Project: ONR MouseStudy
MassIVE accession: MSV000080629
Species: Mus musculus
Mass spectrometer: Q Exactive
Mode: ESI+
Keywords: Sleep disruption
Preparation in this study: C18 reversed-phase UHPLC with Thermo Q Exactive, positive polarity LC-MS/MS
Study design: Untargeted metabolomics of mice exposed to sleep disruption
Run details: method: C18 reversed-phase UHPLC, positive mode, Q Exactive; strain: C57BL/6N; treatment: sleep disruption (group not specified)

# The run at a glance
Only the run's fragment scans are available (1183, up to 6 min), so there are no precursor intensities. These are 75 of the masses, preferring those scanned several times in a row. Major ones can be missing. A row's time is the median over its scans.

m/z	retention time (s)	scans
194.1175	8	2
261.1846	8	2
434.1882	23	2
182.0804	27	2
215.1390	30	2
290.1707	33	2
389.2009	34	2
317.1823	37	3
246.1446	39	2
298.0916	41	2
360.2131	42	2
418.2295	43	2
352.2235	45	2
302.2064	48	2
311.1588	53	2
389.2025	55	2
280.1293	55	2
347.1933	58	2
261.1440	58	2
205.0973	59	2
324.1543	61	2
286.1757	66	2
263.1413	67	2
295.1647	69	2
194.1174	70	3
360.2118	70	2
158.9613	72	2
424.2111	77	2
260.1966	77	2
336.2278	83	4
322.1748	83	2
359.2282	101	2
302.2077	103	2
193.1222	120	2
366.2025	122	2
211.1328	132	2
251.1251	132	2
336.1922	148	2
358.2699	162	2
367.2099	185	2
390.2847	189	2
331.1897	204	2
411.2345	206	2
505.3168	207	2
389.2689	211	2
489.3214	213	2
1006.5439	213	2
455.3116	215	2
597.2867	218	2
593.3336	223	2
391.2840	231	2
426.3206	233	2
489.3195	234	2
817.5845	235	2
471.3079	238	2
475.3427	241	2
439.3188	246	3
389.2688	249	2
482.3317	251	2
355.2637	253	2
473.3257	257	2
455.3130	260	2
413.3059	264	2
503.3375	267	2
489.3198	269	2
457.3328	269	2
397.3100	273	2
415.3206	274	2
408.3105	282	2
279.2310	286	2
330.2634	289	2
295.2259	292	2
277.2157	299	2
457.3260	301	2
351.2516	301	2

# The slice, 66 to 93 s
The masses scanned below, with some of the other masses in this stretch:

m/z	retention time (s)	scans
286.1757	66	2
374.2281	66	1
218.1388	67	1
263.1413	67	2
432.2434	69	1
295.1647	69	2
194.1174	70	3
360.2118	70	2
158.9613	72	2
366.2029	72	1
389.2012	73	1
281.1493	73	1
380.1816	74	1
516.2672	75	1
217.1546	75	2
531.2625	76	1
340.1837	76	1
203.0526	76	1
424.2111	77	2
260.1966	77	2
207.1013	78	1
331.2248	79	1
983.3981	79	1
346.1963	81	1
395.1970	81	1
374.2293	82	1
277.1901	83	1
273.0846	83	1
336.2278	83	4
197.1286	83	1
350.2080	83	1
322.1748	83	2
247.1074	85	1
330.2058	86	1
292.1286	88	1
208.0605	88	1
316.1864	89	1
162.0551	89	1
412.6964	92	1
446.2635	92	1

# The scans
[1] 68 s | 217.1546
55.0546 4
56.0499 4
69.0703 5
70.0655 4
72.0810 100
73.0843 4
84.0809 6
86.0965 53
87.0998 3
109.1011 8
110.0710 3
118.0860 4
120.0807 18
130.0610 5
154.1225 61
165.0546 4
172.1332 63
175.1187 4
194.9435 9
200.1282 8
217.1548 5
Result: Ion C10H21N2O3+, likely [M+H]+ of C10H20N2O3; structure open. Estimated probability 0.93. Likely class: Carboxylic acids and derivatives.
Peak assignments:
- 69.0703 C5H9+
- 72.0810 C4H10N+
- 84.0809 C5H10N+
- 86.0965 C5H12N+
- 109.1011 C8H13+
- 120.0807 C8H10N+
- 154.1225 C9H16NO+ (CH5NO2 lost)
- 172.1332 C9H18NO2+ (CH3NO lost)
- 200.1282 C10H18NO3+ (NH3 lost)
- 217.1548 C10H21N2O3+ (precursor)

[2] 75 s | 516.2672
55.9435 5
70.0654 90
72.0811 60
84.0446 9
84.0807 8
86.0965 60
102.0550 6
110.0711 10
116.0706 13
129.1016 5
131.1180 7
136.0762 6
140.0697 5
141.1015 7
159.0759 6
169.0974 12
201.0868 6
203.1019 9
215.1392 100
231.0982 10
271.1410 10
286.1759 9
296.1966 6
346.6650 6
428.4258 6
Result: By mass alone: 159.0759 C6H11N2O3+, 136.0762 C8H10NO+, 116.0706 C5H10NO2+, 102.0550 C4H8NO2+, 86.0965 C5H12N+, 84.0807 C5H10N+, 84.0446 C4H6NO+, 72.0811 C4H10N+, 70.0654 C4H8N+. Possible markers: 86.0965 (leucine or isoleucine immonium), 70.0654 (proline immonium).

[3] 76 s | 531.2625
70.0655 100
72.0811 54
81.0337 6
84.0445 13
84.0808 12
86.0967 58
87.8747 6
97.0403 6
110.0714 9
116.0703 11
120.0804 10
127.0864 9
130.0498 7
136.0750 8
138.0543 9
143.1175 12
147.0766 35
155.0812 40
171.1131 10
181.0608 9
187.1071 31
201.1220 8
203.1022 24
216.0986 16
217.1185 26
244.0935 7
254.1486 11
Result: By mass alone: 130.0498 C5H8NO3+, 120.0804 C8H10N+, 116.0703 C5H10NO2+, 97.0403 C4H5N2O+, 86.0967 C5H12N+, 84.0808 C5H10N+, 84.0445 C4H6NO+, 72.0811 C4H10N+, 70.0655 C4H8N+. Possible markers: 86.0967 (leucine or isoleucine immonium), 70.0655 (proline immonium).

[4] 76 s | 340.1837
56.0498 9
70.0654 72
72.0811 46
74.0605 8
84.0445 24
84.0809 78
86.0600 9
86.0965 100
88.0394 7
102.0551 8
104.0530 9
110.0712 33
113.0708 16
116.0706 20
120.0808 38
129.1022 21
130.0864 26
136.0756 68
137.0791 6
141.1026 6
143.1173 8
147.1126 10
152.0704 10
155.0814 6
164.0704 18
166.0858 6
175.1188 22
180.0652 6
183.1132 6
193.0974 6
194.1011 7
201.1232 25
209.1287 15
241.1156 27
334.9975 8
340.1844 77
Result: By mass alone: 147.1126 C6H15N2O2+, 141.1026 C7H13N2O+, 120.0808 C8H10N+, 116.0706 C5H10NO2+, 113.0708 C5H9N2O+, 102.0551 C4H8NO2+, 88.0394 C3H6NO2+, 86.0965 C5H12N+, 86.0600 C4H8NO+, 84.0809 C5H10N+, 84.0445 C4H6NO+, 74.0605 C3H8NO+, 72.0811 C4H10N+, 70.0654 C4H8N+, 56.0498 C3H6N+. Possible markers: 120.0808 (phenylalanine immonium), 86.0965 (leucine or isoleucine immonium), 84.0809 (lysine or pipecolate immonium).

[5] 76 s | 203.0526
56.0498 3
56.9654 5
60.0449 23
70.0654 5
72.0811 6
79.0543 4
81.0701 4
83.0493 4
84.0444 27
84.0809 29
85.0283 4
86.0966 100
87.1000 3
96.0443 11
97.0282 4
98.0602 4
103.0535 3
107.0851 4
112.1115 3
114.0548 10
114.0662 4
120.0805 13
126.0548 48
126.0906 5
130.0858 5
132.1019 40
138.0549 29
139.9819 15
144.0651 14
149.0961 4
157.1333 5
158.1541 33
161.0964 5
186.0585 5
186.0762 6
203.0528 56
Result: By mass alone: 84.0444 C4H6NO+, 60.0449 C2H6NO+. Possible markers: 84.0444 (glutamate or glutamine fragment).

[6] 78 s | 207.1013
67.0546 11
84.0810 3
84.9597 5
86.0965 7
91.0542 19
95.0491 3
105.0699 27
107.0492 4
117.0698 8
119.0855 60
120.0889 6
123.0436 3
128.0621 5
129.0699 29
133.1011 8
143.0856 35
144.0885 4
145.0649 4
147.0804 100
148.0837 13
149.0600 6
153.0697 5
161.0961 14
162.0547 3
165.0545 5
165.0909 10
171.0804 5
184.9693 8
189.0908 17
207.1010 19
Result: Ion formula C12H15O3+; adduct and structure open. Estimated probability 1.00.
Peak assignments:
- 67.0546 C5H7+
- 91.0542 C7H7+
- 105.0699 C8H9+
- 117.0698 C9H9+ (C3H6O3 lost)
- 119.0855 C9H11+ (C3H4O3 lost)
- 129.0699 C10H9+ (C2H6O3 lost)
- 133.1011 C10H13+ (C2H2O3 lost)
- 143.0856 C11H11+ (CH2O2 + H2O lost)
- 145.0649 C10H9O+ (C2H6O2 lost)
- 147.0804 C10H11O+ (C2H4O2 lost)
- 149.0600 C9H9O2+ (C3H6O lost)
- 153.0697 C12H9+ (3 H2O lost)
- 161.0961 C11H13O+ (CH2O2 lost)
- 165.0545 C9H9O3+ (C3H6 lost)
- 165.0909 C10H13O2+ (C2H2O lost)
- 171.0804 C12H11O+ (2 H2O lost)
- 189.0908 C12H13O2+ (H2O lost)
- 207.1010 C12H15O3+ (precursor)
Structure candidates for C12H14O3 [M+H]+, most likely first:
- CC(=O)C=CC=CC=CC1CCC(=O)O1 (in silico), p=0.06
- 1,5,5a,6,7,8a,9,9a-octahydroazuleno[6,7-b]furan-2,8-dione, O=C1CC2CC3C(=O)CCC3CC=C2O1, p=0.06
- something else, p=0.88

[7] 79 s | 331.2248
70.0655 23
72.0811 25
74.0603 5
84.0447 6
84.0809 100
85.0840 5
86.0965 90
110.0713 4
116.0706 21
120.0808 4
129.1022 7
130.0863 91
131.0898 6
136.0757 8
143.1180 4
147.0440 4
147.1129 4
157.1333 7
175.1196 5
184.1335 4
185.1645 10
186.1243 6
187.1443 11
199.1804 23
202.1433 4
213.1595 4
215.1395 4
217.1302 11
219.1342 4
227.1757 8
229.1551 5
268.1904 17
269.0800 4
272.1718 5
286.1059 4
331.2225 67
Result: Ion C16H31N2O5+, likely [M+H]+ of C16H30N2O5; structure open. Estimated probability 0.94. Likely class: Carboxylic acids and derivatives.
Peak assignments:
- 70.0655 C4H8N+
- 72.0811 C4H10N+
- 74.0603 C3H8NO+
- 84.0447 C4H6NO+
- 84.0809 C5H10N+
- 86.0965 C5H12N+
- 116.0706 C5H10NO2+
- 120.0808 C8H10N+
- 129.1022 C6H13N2O+
- 130.0863 C6H12NO2+
- 136.0757 C8H10NO+
- 147.1129 C6H15N2O2+
- 157.1333 C8H17N2O+
- 184.1335 C10H18NO2+
- 185.1645 C10H21N2O+
- 187.1443 C9H19N2O2+
- 199.1804 C11H23N2O+
- 215.1395 C10H19N2O3+
- 227.1757 C12H23N2O2+
- 229.1551 C11H21N2O3+
- 268.1904 C15H26NO3+ (CH5NO2 lost)
- 331.2225 C16H31N2O5+ (precursor)

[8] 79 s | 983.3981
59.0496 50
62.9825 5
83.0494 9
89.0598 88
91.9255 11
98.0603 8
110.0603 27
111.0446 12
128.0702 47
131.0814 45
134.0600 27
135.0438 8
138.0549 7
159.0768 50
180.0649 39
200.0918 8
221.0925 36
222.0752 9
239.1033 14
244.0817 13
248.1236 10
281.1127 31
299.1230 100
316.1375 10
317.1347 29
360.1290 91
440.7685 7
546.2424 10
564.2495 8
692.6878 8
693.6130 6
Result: By mass alone: 131.0814 C5H11N2O2+, 111.0446 C6H7O2+, 89.0598 C4H9O2+, 59.0496 C3H7O+. Possible markers: 89.0598 (polyethylene glycol unit).

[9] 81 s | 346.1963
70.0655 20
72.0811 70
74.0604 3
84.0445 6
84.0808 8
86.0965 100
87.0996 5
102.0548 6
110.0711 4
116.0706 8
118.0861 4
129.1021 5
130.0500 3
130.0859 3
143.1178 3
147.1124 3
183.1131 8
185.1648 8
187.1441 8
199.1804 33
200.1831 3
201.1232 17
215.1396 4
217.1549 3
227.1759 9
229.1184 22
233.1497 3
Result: Ion C15H28N3O6+, likely [M+H]+ of C15H27N3O6; structure open. Estimated probability 0.97.
Peak assignments:
- 70.0655 C4H8N+
- 72.0811 C4H10N+
- 84.0445 C4H6NO+
- 84.0808 C5H10N+
- 86.0965 C5H12N+
- 102.0548 C4H8NO2+
- 116.0706 C5H10NO2+
- 129.1021 C6H13N2O+
- 183.1131 C9H15N2O2+
- 185.1648 C10H21N2O+
- 187.1441 C9H19N2O2+
- 199.1804 C11H23N2O+
- 201.1232 C9H17N2O3+
- 227.1759 C12H23N2O2+
- 229.1184 C10H17N2O4+

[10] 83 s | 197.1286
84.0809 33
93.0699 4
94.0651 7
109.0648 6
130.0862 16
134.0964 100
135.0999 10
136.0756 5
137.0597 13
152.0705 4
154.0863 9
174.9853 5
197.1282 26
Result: Ion formula C10H17N2O2+; adduct and structure open. Estimated probability 0.99.
Peak assignments:
- 84.0809 C5H10N+
- 94.0651 C6H8N+
- 109.0648 C7H9O+ (C3H8N2O lost)
- 130.0862 C6H12NO2+ (C4H5N lost)
- 134.0964 C9H12N+ (CH5NO2 lost)
- 136.0756 C8H10NO+ (C2H7NO lost)
- 137.0597 C8H9O2+ (C2H8N2 lost)
- 152.0705 C8H10NO2+ (C2H7N lost)
- 154.0863 C8H12NO2+ (C2H5N lost)
- 197.1282 C10H17N2O2+ (precursor)

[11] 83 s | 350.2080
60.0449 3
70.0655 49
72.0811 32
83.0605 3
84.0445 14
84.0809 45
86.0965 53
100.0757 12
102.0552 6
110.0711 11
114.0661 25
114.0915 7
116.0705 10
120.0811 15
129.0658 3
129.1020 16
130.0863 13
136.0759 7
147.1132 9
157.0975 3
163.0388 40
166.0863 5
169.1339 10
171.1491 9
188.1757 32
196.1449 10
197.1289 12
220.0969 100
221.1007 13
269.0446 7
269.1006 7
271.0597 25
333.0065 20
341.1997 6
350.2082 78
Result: By mass alone: 169.1339 C9H17N2O+, 120.0811 C8H10N+, 116.0705 C5H10NO2+, 102.0552 C4H8NO2+, 86.0965 C5H12N+, 84.0809 C5H10N+, 84.0445 C4H6NO+, 72.0811 C4H10N+, 70.0655 C4H8N+. Possible markers: 120.0811 (phenylalanine immonium), 86.0965 (leucine or isoleucine immonium), 84.0809 (lysine or pipecolate immonium). Formula candidates: C18H28N3O4+, score 0.13.

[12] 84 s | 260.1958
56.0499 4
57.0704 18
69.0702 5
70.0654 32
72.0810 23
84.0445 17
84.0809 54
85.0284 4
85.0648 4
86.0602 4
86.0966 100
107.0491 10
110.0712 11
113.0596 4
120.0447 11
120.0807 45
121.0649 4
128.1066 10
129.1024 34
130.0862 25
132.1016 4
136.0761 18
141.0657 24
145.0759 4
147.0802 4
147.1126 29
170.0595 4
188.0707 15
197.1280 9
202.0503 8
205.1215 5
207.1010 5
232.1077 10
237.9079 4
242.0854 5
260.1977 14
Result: Tentatively isoleucyl-lysine, CCC(C)C(N)C(=O)NC(CCCCN)C(=O)O or a related isomer (C12H25N3O3, [M+H]+). Estimated probability 0.56.
Peak assignments:
- 56.0499 C3H6N+
- 57.0704 C4H9+
- 69.0702 C5H9+
- 70.0654 C4H8N+
- 72.0810 C4H10N+
- 84.0445 C4H6NO+
- 84.0809 C5H10N+
- 86.0602 C4H8NO+
- 86.0966 C5H12N+
- 107.0491 C7H7O+
- 110.0712 C5H8N3+
- 120.0447 C7H6NO+
- 120.0807 C8H10N+
- 128.1066 C7H14NO+
- 129.1024 C6H13N2O+
- 130.0862 C6H12NO2+
- 136.0761 C8H10NO+
- 141.0657 C6H9N2O2+
- 147.1126 C6H15N2O2+
- 197.1280 C10H17N2O2+
- 260.1977 C12H26N3O3+ (precursor)
Structure candidates for C12H25N3O3 [M+H]+, most likely first:
- isoleucyl-lysine, CCC(C)C(N)C(=O)NC(CCCCN)C(=O)O, p=0.15
- leucyllysine, CC(C)CC(N)C(=O)NC(CCCCN)C(=O)O, p=0.05
- something else, p=0.80

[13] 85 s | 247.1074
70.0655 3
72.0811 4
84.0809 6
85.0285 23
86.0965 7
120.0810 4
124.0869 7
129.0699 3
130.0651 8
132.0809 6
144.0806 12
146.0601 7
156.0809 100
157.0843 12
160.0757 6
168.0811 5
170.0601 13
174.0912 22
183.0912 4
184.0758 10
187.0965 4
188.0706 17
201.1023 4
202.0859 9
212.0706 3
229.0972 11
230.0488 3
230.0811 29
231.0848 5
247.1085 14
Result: Ion C13H15N2O3+, likely [M+H]+ of C13H14N2O3; structure open. Estimated probability 0.95.
Peak assignments:
- 72.0811 C4H10N+
- 84.0809 C5H10N+
- 85.0285 C4H5O2+
- 120.0810 C8H10N+
- 130.0651 C9H8N+
- 132.0809 C9H10N+
- 144.0806 C10H10N+
- 146.0601 C9H8NO+
- 156.0809 C11H10N+ (C2H5NO3 lost)
- 160.0757 C10H10NO+ (C3H5NO2 lost)
- 168.0811 C12H10N+ (CH5NO3 lost)
- 170.0601 C11H8NO+ (C2H7NO2 lost)
- 174.0912 C11H12NO+ (C2H3NO2 lost)
- 183.0912 C12H11N2+ (CH2O2 + H2O lost)
- 184.0758 C12H10NO+ (CH5NO2 lost)
- 188.0706 C11H10NO2+ (C2H5NO lost)
- 202.0859 C12H12NO2+ (CH3NO lost)
- 229.0972 C13H13N2O2+ (H2O lost)
- 230.0811 C13H12NO3+ (NH3 lost)
- 247.1085 C13H15N2O3+ (precursor)
Structure candidates for C13H14N2O3 [M+H]+, most likely first:
- O=C(O)C1Cc2c([nH]c3ccccc23)C(CO)N1, p=0.43
- 2-amino-5-(1H-indol-3-yl)-4-oxopentanoic acid, NC(CC(=O)Cc1c[nH]c2ccccc12)C(=O)O, p=0.04
- something else, p=0.53

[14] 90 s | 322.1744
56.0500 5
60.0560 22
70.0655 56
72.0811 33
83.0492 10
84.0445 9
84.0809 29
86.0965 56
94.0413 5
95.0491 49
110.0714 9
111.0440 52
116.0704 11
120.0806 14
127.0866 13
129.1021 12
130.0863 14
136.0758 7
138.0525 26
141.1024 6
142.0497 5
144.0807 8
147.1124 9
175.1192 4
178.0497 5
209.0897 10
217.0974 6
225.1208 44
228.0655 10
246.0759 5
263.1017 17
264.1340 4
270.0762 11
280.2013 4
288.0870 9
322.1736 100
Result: Ion C14H25N3NaO4+, likely [M+Na]+ of C14H25N3O4; structure open. Estimated probability 0.91.
Peak assignments:
- 56.0500 C3H6N+
- 70.0655 C4H8N+
- 72.0811 C4H10N+
- 83.0492 C5H7O+
- 84.0445 C4H6NO+
- 84.0809 C5H10N+
- 86.0965 C5H12N+
- 95.0491 C6H7O+
- 110.0714 C5H8N3+
- 111.0440 C6H7O2+
- 116.0704 C5H10NO2+
- 120.0806 C8H10N+
- 127.0866 C6H11N2O+
- 129.1021 C6H13N2O+
- 130.0863 C6H12NO2+
- 136.0758 C8H10NO+
- 138.0525 C5H9NNaO2+
- 141.1024 C7H13N2O+
- 142.0497 C6H8NO3+
- 144.0807 C10H10N+
- 147.1124 C6H15N2O2+
- 209.0897 C8H14N2NaO3+
- 217.0974 C12H13N2O2+
- 225.1208 C9H18N2NaO3+ (C5H7NO lost)
- 263.1017 C11H16N2NaO4+ (C3H9N lost)
- 322.1736 C14H25N3NaO4+ (precursor)

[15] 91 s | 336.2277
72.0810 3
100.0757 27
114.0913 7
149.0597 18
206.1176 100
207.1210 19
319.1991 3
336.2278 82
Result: Ion C18H30N3O3+, likely [M+H]+ of C18H29N3O3; structure open. Estimated probability 0.96.
Peak assignments:
- 100.0757 C5H10NO+
- 114.0913 C6H12NO+
- 149.0597 C9H9O2+
- 206.1176 C12H16NO2+
- 336.2278 C18H30N3O3+ (precursor)
Structure candidates for C18H29N3O3 [M+H]+, most likely first:
- CC(=O)NCCCCNCCCNC(=O)CCc1ccc(O)cc1 (in silico), p=0.22
- something else, p=0.78

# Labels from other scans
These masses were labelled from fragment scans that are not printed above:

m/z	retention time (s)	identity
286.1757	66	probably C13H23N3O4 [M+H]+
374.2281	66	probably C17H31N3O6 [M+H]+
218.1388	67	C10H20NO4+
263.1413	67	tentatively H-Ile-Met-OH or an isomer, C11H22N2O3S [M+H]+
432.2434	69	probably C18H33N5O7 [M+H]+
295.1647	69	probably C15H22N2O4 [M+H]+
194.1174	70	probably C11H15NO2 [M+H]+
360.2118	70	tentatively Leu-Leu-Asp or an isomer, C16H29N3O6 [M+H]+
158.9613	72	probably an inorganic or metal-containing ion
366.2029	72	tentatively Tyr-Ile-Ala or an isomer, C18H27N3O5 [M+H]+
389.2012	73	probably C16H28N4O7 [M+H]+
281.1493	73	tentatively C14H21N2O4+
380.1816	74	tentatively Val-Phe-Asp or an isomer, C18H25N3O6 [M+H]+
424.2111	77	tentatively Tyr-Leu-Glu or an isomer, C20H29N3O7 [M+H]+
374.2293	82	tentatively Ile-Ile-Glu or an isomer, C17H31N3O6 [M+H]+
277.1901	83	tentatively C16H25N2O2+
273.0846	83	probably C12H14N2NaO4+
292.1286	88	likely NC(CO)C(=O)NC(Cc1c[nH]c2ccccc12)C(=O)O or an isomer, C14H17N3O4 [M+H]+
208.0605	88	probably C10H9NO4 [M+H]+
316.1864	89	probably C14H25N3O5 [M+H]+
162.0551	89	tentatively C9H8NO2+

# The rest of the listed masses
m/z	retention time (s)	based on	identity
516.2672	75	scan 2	unlabelled
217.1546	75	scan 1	probably C10H20N2O3 [M+H]+
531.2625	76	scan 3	unlabelled
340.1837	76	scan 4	unlabelled
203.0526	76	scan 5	unlabelled
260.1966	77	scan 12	tentatively isoleucyl-lysine or an isomer, C12H25N3O3 [M+H]+
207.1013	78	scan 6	C12H15O3+
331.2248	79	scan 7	probably C16H30N2O5 [M+H]+
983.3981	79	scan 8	unlabelled
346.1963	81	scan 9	probably C15H27N3O6 [M+H]+
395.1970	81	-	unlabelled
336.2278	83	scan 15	probably C18H29N3O3 [M+H]+
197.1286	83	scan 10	C10H17N2O2+
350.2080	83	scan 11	unlabelled
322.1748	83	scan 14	probably C14H25N3O4 [M+Na]+
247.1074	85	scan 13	probably C13H14N2O3 [M+H]+
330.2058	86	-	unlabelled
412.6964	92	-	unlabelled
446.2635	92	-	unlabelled